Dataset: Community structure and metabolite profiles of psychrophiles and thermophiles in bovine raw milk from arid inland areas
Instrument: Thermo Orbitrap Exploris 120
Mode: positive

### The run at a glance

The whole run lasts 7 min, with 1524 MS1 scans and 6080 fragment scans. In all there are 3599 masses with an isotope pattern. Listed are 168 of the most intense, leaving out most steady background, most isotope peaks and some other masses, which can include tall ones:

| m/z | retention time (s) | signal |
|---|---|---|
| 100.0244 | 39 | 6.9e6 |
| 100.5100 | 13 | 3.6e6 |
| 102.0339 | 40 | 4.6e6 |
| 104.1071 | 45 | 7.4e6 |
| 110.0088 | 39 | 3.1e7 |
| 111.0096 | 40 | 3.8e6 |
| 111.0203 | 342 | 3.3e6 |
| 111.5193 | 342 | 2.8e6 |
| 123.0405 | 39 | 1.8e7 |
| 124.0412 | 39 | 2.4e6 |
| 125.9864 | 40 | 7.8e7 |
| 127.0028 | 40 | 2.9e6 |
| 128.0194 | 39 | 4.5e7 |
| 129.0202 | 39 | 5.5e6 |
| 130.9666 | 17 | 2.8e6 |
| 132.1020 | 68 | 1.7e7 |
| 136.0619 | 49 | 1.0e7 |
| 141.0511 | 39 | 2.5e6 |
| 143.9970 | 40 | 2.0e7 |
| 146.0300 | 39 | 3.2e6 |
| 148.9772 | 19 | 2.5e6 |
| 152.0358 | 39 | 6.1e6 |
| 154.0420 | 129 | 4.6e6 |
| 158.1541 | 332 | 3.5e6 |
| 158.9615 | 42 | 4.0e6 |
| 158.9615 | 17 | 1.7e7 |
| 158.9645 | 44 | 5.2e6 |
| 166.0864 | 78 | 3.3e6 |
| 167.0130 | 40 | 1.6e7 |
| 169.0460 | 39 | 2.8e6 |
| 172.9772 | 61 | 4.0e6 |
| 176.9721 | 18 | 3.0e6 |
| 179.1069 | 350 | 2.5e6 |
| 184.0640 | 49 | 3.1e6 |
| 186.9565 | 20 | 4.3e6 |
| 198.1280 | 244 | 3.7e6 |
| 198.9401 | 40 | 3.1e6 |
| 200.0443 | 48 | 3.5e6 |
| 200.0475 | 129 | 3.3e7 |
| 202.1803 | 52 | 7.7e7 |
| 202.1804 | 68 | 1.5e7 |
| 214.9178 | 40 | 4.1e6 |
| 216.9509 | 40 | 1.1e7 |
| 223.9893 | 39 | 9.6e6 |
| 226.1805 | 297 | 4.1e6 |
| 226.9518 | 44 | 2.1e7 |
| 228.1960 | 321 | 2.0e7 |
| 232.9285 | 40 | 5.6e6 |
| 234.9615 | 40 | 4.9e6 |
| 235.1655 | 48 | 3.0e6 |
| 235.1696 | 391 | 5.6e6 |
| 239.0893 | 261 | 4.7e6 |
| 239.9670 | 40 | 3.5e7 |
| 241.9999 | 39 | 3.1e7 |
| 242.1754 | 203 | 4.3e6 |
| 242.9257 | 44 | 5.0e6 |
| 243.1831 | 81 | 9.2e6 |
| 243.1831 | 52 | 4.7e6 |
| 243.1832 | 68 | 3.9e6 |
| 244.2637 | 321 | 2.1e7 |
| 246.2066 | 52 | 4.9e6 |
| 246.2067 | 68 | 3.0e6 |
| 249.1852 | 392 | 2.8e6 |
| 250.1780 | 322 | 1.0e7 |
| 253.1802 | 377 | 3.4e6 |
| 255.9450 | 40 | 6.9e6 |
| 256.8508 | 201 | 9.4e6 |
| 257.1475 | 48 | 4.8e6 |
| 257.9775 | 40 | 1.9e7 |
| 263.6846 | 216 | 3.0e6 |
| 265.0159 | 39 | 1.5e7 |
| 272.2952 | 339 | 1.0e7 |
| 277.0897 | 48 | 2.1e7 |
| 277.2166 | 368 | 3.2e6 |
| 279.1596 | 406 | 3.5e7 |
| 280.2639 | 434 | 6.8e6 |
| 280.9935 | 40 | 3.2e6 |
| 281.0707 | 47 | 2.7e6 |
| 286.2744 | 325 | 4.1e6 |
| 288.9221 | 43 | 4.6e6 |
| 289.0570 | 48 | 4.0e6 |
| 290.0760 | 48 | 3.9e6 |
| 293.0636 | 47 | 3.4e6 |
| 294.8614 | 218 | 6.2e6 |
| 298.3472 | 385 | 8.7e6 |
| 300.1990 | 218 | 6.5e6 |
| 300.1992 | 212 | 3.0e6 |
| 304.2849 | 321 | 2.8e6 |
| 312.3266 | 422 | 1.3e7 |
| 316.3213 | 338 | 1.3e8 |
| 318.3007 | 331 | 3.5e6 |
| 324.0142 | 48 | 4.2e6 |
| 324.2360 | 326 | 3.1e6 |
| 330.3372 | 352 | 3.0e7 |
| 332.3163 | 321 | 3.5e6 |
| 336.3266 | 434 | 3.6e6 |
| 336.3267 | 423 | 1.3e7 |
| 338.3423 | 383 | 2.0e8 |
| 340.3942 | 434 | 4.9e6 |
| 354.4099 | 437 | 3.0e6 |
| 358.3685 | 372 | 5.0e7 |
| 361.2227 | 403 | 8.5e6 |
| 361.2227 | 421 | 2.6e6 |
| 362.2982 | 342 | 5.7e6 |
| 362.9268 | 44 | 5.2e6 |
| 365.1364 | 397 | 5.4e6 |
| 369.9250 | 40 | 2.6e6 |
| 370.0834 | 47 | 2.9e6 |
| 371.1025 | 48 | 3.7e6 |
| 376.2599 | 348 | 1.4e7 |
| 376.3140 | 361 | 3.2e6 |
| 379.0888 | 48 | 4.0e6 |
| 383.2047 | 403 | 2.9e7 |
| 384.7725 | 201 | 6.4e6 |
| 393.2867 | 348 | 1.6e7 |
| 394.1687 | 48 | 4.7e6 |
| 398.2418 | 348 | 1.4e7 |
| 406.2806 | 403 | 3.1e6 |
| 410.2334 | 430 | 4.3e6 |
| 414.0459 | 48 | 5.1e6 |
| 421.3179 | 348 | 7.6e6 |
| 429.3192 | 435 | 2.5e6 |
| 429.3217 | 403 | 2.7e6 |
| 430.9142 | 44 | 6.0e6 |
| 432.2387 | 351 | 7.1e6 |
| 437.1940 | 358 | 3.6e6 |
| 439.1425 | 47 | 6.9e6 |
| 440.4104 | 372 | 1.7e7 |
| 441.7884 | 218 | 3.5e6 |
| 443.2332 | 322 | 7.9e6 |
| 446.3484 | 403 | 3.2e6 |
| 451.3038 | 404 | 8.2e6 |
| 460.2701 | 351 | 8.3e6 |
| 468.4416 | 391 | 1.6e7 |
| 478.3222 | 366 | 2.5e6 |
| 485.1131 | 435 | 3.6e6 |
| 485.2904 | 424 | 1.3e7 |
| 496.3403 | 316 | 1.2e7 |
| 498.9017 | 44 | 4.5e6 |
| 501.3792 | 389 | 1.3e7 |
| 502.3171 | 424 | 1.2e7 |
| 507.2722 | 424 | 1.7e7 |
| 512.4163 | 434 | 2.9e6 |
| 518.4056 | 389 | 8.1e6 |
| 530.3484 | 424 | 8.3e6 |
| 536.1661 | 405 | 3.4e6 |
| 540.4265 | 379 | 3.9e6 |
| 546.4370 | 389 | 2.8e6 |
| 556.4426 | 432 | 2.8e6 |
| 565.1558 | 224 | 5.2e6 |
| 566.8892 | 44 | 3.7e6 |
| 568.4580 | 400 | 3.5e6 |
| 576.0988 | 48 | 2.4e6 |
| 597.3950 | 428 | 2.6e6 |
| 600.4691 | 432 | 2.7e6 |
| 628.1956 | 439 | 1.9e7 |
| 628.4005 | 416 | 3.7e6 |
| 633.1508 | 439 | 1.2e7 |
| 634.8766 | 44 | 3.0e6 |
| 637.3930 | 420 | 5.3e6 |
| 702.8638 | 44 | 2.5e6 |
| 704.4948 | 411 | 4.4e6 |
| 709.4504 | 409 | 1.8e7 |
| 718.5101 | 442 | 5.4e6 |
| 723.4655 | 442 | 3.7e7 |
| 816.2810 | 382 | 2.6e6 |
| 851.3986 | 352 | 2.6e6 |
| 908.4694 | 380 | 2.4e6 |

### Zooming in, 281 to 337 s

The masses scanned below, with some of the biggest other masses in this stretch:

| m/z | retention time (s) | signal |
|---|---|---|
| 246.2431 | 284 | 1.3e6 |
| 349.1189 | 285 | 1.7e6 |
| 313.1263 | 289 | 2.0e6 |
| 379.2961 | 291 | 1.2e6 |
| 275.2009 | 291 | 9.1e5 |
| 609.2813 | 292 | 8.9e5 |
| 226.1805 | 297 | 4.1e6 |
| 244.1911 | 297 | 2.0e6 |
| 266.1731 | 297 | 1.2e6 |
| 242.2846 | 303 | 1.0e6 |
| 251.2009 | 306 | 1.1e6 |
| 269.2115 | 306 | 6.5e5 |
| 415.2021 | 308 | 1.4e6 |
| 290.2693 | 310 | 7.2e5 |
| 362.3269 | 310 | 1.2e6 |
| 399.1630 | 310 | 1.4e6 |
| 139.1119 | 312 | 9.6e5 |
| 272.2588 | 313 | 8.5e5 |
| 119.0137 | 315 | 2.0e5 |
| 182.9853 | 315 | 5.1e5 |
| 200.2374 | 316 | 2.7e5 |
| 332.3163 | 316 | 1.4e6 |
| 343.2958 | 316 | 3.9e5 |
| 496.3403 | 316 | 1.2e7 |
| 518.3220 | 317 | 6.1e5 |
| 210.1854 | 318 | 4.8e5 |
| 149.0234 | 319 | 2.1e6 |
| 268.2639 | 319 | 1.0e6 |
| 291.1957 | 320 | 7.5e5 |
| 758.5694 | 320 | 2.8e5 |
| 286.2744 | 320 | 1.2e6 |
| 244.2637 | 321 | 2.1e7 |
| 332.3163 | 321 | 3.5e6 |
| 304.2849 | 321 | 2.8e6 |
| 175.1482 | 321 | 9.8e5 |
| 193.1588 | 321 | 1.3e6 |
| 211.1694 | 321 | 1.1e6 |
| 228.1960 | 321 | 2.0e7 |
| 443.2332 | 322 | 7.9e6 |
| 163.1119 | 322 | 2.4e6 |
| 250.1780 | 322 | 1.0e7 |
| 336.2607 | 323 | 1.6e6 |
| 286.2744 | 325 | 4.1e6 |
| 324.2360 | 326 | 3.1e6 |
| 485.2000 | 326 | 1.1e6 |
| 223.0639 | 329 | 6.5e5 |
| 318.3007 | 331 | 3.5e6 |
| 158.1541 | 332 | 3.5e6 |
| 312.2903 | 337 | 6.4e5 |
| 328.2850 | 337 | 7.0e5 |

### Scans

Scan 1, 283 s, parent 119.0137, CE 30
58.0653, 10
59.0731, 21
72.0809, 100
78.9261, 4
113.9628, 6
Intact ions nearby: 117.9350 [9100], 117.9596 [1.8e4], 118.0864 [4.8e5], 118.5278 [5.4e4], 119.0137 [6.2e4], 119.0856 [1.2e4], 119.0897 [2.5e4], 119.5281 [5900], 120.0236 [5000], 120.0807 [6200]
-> Formula: undetermined. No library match. The spectrum may be mixed.

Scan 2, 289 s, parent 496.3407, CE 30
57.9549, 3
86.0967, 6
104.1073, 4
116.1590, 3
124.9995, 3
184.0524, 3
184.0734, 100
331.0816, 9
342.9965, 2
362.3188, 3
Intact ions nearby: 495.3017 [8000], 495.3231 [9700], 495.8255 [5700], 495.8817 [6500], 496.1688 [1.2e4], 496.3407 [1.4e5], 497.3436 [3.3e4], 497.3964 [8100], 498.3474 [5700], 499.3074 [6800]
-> [M+H]+ of LPC 16:0, C24H50NO7P (rule-based lipid annotation).
Assigned peaks: 86.0967 C5H12N+; 104.1073 C5H14NO+; 184.0734 C5H15NO4P+

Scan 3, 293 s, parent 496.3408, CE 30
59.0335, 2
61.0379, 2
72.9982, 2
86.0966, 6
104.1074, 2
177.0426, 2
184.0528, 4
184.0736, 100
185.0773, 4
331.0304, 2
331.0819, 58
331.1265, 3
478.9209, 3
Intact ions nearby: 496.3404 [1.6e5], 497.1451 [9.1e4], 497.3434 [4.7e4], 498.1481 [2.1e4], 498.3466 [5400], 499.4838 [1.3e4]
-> [M+H]+ of LPC 16:0, C24H50NO7P (rule-based lipid annotation). Branching and the place of the chain on the backbone are not determined.
Assigned peaks: 86.0966 C5H12N+; 184.0736 C5H15NO4P+

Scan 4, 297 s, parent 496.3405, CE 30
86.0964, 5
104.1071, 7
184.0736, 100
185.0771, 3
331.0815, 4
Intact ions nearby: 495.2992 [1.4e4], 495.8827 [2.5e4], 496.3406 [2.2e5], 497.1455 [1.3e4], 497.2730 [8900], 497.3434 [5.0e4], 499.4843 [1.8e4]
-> Lipid: LPC 16:0 (C24H50NO7P, [M+H]+).
Assigned peaks: 86.0964 C5H12N+; 104.1071 C5H14NO+; 184.0736 C5H15NO4P+

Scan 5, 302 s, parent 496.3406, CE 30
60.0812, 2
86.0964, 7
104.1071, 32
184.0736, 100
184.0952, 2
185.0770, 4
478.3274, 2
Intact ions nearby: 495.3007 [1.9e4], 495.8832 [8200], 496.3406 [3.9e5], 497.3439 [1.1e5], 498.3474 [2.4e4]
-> lysophosphatidylcholine; LPC 16:0; C24H50NO7P; [M+H]+.
Assigned peaks: 86.0964 C5H12N+; 104.1071 C5H14NO+; 184.0736 C5H15NO4P+

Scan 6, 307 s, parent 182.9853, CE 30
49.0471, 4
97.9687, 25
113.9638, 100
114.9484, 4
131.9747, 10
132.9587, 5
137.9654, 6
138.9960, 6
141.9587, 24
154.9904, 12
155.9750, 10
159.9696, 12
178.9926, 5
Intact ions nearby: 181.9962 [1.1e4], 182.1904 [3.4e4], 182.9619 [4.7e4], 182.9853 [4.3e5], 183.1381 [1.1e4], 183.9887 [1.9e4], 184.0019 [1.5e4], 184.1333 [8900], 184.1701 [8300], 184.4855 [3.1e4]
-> Reads as inorganic or metal-containing ion. Confidence 0.80.

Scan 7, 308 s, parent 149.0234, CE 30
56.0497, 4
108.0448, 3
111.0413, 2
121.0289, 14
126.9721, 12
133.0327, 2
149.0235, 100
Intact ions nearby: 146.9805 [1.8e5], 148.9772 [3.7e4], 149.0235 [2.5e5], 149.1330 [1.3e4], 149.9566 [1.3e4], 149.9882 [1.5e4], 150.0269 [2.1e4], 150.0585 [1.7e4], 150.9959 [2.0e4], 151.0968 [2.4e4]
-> Best ion formula, uncertain: C8H5O3+.

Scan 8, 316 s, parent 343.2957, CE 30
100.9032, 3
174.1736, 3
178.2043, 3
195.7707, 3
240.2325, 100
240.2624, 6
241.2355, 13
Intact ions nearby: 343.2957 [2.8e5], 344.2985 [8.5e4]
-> Ion formula C19H39N2O3+; adduct and structure open. Confidence 0.99. Likely class: Carboxylic acids and derivatives.
Assigned peaks: 240.2325 C15H30NO+

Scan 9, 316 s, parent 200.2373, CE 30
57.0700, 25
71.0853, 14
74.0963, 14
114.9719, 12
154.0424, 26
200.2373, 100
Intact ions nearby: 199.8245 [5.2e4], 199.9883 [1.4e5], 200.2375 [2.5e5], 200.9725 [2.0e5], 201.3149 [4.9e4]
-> Best ion formula, uncertain: C13H30N+. Confidence 0.88. Likely class: Organonitrogen compounds. The spectrum may be mixed.
Assigned peaks: 57.0700 C4H9+; 71.0853 C5H11+; 74.0963 C4H12N+; 200.2373 C13H30N+ (precursor)

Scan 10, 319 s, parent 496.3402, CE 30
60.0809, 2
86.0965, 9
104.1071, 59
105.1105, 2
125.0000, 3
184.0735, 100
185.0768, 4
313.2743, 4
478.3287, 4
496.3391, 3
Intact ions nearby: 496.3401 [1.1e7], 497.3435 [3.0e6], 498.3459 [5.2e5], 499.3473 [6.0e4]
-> Lipid: LPC 16:0 (C24H50NO7P, [M+H]+).
Assigned peaks: 86.0965 C5H12N+; 104.1071 C5H14NO+; 184.0735 C5H15NO4P+; 313.2743 C19H37O3+; 496.3391 C24H51NO7P+ (precursor)

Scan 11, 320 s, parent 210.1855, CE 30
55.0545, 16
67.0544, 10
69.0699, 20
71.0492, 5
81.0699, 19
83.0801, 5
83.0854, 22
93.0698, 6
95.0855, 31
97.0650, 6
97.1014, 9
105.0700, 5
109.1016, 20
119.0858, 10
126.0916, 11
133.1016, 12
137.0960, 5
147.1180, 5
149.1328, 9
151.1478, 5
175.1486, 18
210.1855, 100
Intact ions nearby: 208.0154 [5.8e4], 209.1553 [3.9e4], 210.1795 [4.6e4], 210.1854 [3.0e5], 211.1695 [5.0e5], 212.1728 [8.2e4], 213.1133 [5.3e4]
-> Ion formula C13H24NO+; adduct and structure open. Confidence 1.00.
Assigned peaks: 55.0545 C4H7+; 67.0544 C5H7+; 69.0699 C5H9+; 71.0492 C4H7O+; 81.0699 C6H9+; 83.0854 C6H11+; 93.0698 C7H9+; 95.0855 C7H11+; 97.0650 C6H9O+; 97.1014 C7H13+; 105.0700 C8H9+; 109.1016 C8H13+; 126.0916 C7H12NO+ (C6H12 lost); 133.1016 C10H13+; 137.0960 C9H13O+ (C4H11N lost); 149.1328 C11H17+ (C2H7NO lost); 151.1478 C11H19+ (C2H5NO lost); 175.1486 C13H19+ (H2O + NH3 lost); 210.1855 C13H24NO+ (precursor)

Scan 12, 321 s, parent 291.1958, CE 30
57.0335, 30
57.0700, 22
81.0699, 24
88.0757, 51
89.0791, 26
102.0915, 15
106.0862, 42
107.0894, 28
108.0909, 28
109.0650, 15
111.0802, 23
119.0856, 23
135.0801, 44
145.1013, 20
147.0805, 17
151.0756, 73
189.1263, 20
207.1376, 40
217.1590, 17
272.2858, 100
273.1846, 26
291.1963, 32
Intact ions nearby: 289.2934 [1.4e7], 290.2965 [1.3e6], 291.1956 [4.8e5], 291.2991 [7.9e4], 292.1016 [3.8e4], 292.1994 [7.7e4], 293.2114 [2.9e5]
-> Best ion formula, uncertain: C18H27O3+. Confidence 0.83.
Assigned peaks: 57.0335 C3H5O+; 57.0700 C4H9+; 81.0699 C6H9+; 109.0650 C7H9O+; 111.0802 C7H11O+; 119.0856 C9H11+; 135.0801 C9H11O+; 145.1013 C11H13+; 147.0805 C10H11O+; 151.0756 C9H11O2+; 207.1376 C13H19O2+ (C5H8O lost); 217.1590 C15H21O+ (C3H6O2 lost); 273.1846 C18H25O2+ (H2O lost); 291.1963 C18H27O3+ (precursor)

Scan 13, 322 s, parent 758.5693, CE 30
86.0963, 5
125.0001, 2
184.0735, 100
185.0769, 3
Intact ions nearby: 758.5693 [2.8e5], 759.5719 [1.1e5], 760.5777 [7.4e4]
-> Lipid PC 34:2 (C42H80NO8P, [M+H]+); chains and positions are not fixed. Confidence 0.99.
Assigned peaks: 86.0963 C5H12N+; 184.0735 C5H15NO4P+

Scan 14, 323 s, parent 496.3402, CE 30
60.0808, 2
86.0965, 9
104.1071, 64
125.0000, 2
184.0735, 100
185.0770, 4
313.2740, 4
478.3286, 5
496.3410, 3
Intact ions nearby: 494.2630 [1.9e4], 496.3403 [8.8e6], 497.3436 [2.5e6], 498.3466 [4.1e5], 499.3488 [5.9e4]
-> LPC 16:0, C24H50NO7P, [M+H]+; lysophosphatidylcholine by its class-specific fragments.
Assigned peaks: 86.0965 C5H12N+; 104.1071 C5H14NO+; 184.0735 C5H15NO4P+; 478.3286 C24H49NO6P+ (H2O lost); 496.3410 C24H51NO7P+ (precursor)

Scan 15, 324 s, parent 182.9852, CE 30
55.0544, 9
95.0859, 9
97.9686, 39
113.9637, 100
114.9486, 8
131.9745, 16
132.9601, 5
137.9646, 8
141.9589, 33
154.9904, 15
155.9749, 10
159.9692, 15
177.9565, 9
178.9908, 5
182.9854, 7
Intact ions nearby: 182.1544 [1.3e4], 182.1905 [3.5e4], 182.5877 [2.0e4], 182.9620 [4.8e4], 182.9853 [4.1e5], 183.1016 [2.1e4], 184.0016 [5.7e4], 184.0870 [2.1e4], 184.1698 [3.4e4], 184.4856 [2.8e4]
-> Reads as inorganic or metal-containing ion. Confidence 0.80.

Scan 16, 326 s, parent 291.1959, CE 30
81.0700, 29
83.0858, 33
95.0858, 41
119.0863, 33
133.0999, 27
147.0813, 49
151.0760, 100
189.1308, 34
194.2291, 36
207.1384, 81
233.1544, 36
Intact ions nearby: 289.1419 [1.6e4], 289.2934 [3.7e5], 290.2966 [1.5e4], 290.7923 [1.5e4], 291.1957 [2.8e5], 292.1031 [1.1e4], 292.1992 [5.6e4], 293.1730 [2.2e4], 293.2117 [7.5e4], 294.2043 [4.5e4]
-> Ion formula C18H27O3+; adduct and structure open. Confidence 0.95.
Assigned peaks: 81.0700 C6H9+; 83.0858 C6H11+; 95.0858 C7H11+; 119.0863 C9H11+; 147.0813 C10H11O+; 151.0760 C9H11O2+; 207.1384 C13H19O2+ (C5H8O lost); 233.1544 C15H21O2+ (C3H6O lost)

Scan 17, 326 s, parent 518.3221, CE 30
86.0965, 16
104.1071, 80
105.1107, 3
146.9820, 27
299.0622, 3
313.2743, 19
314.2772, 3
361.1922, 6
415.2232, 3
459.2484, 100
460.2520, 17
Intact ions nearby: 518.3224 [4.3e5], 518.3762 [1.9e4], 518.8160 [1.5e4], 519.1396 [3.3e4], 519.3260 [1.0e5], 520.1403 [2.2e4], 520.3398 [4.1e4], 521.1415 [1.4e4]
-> This mass peaks at the same time as that of scan 2, and the two masses fit one molecule, C24H50NO7P, as [M+H]+ there and [M+Na]+ here. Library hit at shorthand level: LPC 16:0 | C24H50NO7P | [M+Na]+. Compound class: lysophosphatidylcholine.
Assigned peaks: 86.0965 C5H12N+; 104.1071 C5H14NO+; 146.9820 C2H5NaO4P+; 313.2743 C19H37O3+; 415.2232 C19H37NaO6P+; 459.2484 C21H41NaO7P+ (C3H9N lost)

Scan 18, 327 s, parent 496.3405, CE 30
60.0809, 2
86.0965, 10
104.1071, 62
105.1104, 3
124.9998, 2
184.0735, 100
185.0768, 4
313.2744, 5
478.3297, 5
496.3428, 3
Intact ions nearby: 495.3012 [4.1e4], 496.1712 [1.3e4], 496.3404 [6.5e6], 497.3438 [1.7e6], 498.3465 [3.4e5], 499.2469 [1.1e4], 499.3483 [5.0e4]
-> Lipid: LPC 16:0 (C24H50NO7P, [M+H]+).
Assigned peaks: 86.0965 C5H12N+; 104.1071 C5H14NO+; 184.0735 C5H15NO4P+; 313.2744 C19H37O3+; 478.3297 C24H49NO6P+ (H2O lost); 496.3428 C24H51NO7P+ (precursor)

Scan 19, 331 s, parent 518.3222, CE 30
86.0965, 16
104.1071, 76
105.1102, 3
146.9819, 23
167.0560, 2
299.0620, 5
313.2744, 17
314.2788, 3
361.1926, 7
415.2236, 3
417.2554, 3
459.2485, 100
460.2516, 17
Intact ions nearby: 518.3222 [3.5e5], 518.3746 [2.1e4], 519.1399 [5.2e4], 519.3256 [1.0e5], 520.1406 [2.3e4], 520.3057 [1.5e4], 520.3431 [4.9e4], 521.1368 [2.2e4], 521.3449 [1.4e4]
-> This mass peaks at the same time as that of scan 2, and together they fit one molecule, C24H50NO7P, as [M+H]+ there and [M+Na]+ here. C24H50NO7P, seen as [M+Na]+: LPC 16:0. Belongs to lysophosphatidylcholine.
Assigned peaks: 86.0965 C5H12N+; 104.1071 C5H14NO+; 146.9819 C2H5NaO4P+; 313.2744 C19H37O3+; 415.2236 C19H37NaO6P+; 459.2485 C21H41NaO7P+ (C3H9N lost)

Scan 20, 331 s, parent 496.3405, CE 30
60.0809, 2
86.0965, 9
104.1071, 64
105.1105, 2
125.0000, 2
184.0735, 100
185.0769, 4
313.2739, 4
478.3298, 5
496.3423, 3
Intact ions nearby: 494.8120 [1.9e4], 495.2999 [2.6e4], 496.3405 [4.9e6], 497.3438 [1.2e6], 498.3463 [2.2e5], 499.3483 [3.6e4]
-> lysophosphatidylcholine; LPC 16:0; C24H50NO7P; [M+H]+.
Assigned peaks: 86.0965 C5H12N+; 104.1071 C5H14NO+; 184.0735 C5H15NO4P+; 313.2739 C19H37O3+; 478.3298 C24H49NO6P+ (H2O lost); 496.3423 C24H51NO7P+ (precursor)

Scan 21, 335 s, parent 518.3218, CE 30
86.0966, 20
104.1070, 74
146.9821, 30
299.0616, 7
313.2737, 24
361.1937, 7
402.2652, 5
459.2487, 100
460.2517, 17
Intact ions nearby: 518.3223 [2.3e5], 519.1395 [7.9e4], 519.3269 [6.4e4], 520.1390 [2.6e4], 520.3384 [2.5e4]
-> This mass peaks at the same time as that of scan 2, and together they fit one molecule, C24H50NO7P, as [M+H]+ there and [M+Na]+ here. Lipid LPC 16:0 (C24H50NO7P, [M+Na]+), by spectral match. Compound class: lysophosphatidylcholine.
Assigned peaks: 86.0966 C5H12N+; 104.1070 C5H14NO+; 146.9821 C2H5NaO4P+; 313.2737 C19H37O3+; 459.2487 C21H41NaO7P+ (C3H9N lost)

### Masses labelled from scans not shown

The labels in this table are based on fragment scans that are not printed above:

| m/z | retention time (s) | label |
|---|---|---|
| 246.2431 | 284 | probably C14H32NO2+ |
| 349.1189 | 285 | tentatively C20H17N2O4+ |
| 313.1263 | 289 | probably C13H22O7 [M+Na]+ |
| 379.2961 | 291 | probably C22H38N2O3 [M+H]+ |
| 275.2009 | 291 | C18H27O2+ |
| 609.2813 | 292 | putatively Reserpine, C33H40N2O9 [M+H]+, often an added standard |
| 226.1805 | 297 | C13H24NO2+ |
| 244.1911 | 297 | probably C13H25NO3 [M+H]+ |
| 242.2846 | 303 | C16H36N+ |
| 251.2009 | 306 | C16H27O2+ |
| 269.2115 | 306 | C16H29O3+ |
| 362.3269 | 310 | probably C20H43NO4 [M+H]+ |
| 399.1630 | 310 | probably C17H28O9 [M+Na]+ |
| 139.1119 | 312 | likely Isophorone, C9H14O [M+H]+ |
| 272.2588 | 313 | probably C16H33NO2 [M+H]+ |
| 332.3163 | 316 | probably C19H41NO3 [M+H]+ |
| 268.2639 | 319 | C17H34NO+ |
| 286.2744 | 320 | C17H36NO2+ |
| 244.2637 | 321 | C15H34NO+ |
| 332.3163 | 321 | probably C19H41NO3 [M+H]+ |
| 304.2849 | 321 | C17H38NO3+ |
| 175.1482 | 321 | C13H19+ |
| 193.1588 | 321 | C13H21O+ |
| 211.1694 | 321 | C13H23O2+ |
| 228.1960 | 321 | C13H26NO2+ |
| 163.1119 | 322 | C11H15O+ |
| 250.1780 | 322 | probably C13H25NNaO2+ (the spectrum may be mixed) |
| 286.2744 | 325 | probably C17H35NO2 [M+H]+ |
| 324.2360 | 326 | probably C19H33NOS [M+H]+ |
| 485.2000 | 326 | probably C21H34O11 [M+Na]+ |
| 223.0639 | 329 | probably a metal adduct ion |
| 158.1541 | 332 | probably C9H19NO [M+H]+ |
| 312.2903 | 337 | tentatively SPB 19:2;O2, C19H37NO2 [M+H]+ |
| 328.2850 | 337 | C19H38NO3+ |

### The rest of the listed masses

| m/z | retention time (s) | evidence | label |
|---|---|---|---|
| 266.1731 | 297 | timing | probably [M+Na]+ of the molecule that gives 244.1911 (C13H25NO3) |
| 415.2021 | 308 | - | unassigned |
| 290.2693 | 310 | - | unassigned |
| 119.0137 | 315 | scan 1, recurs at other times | unassigned (perhaps background, or a peak's tail) |
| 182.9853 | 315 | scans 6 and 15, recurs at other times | probably an inorganic or metal-containing ion (perhaps background, or a peak's tail) |
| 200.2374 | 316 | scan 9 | tentatively C13H30N+ (the spectrum may be mixed) |
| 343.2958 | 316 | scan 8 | C19H39N2O3+ |
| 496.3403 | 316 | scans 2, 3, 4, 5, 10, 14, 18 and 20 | LPC 16:0, C24H50NO7P [M+H]+ |
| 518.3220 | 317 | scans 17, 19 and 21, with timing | probably [M+Na]+ of the molecule that gives 496.3403 (LPC 16:0) |
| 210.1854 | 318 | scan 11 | C13H24NO+ |
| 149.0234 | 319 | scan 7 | tentatively C8H5O3+ |
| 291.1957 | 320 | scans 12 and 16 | tentatively C18H27O3+ |
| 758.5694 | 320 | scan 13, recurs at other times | PC 34:2, C42H80NO8P [M+H]+ (perhaps background, or a peak's tail) |
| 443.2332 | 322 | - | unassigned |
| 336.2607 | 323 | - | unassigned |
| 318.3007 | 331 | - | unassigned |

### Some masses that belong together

- At 297 s, 2 masses probably come from one molecule, C13H25NO3: 244.1911 [M+H]+ and 266.1731 [M+Na]+.
- At 316 s, 2 masses probably come from one molecule, LPC 16:0 (C24H50NO7P): 496.3403 [M+H]+ and 518.3220 [M+Na]+.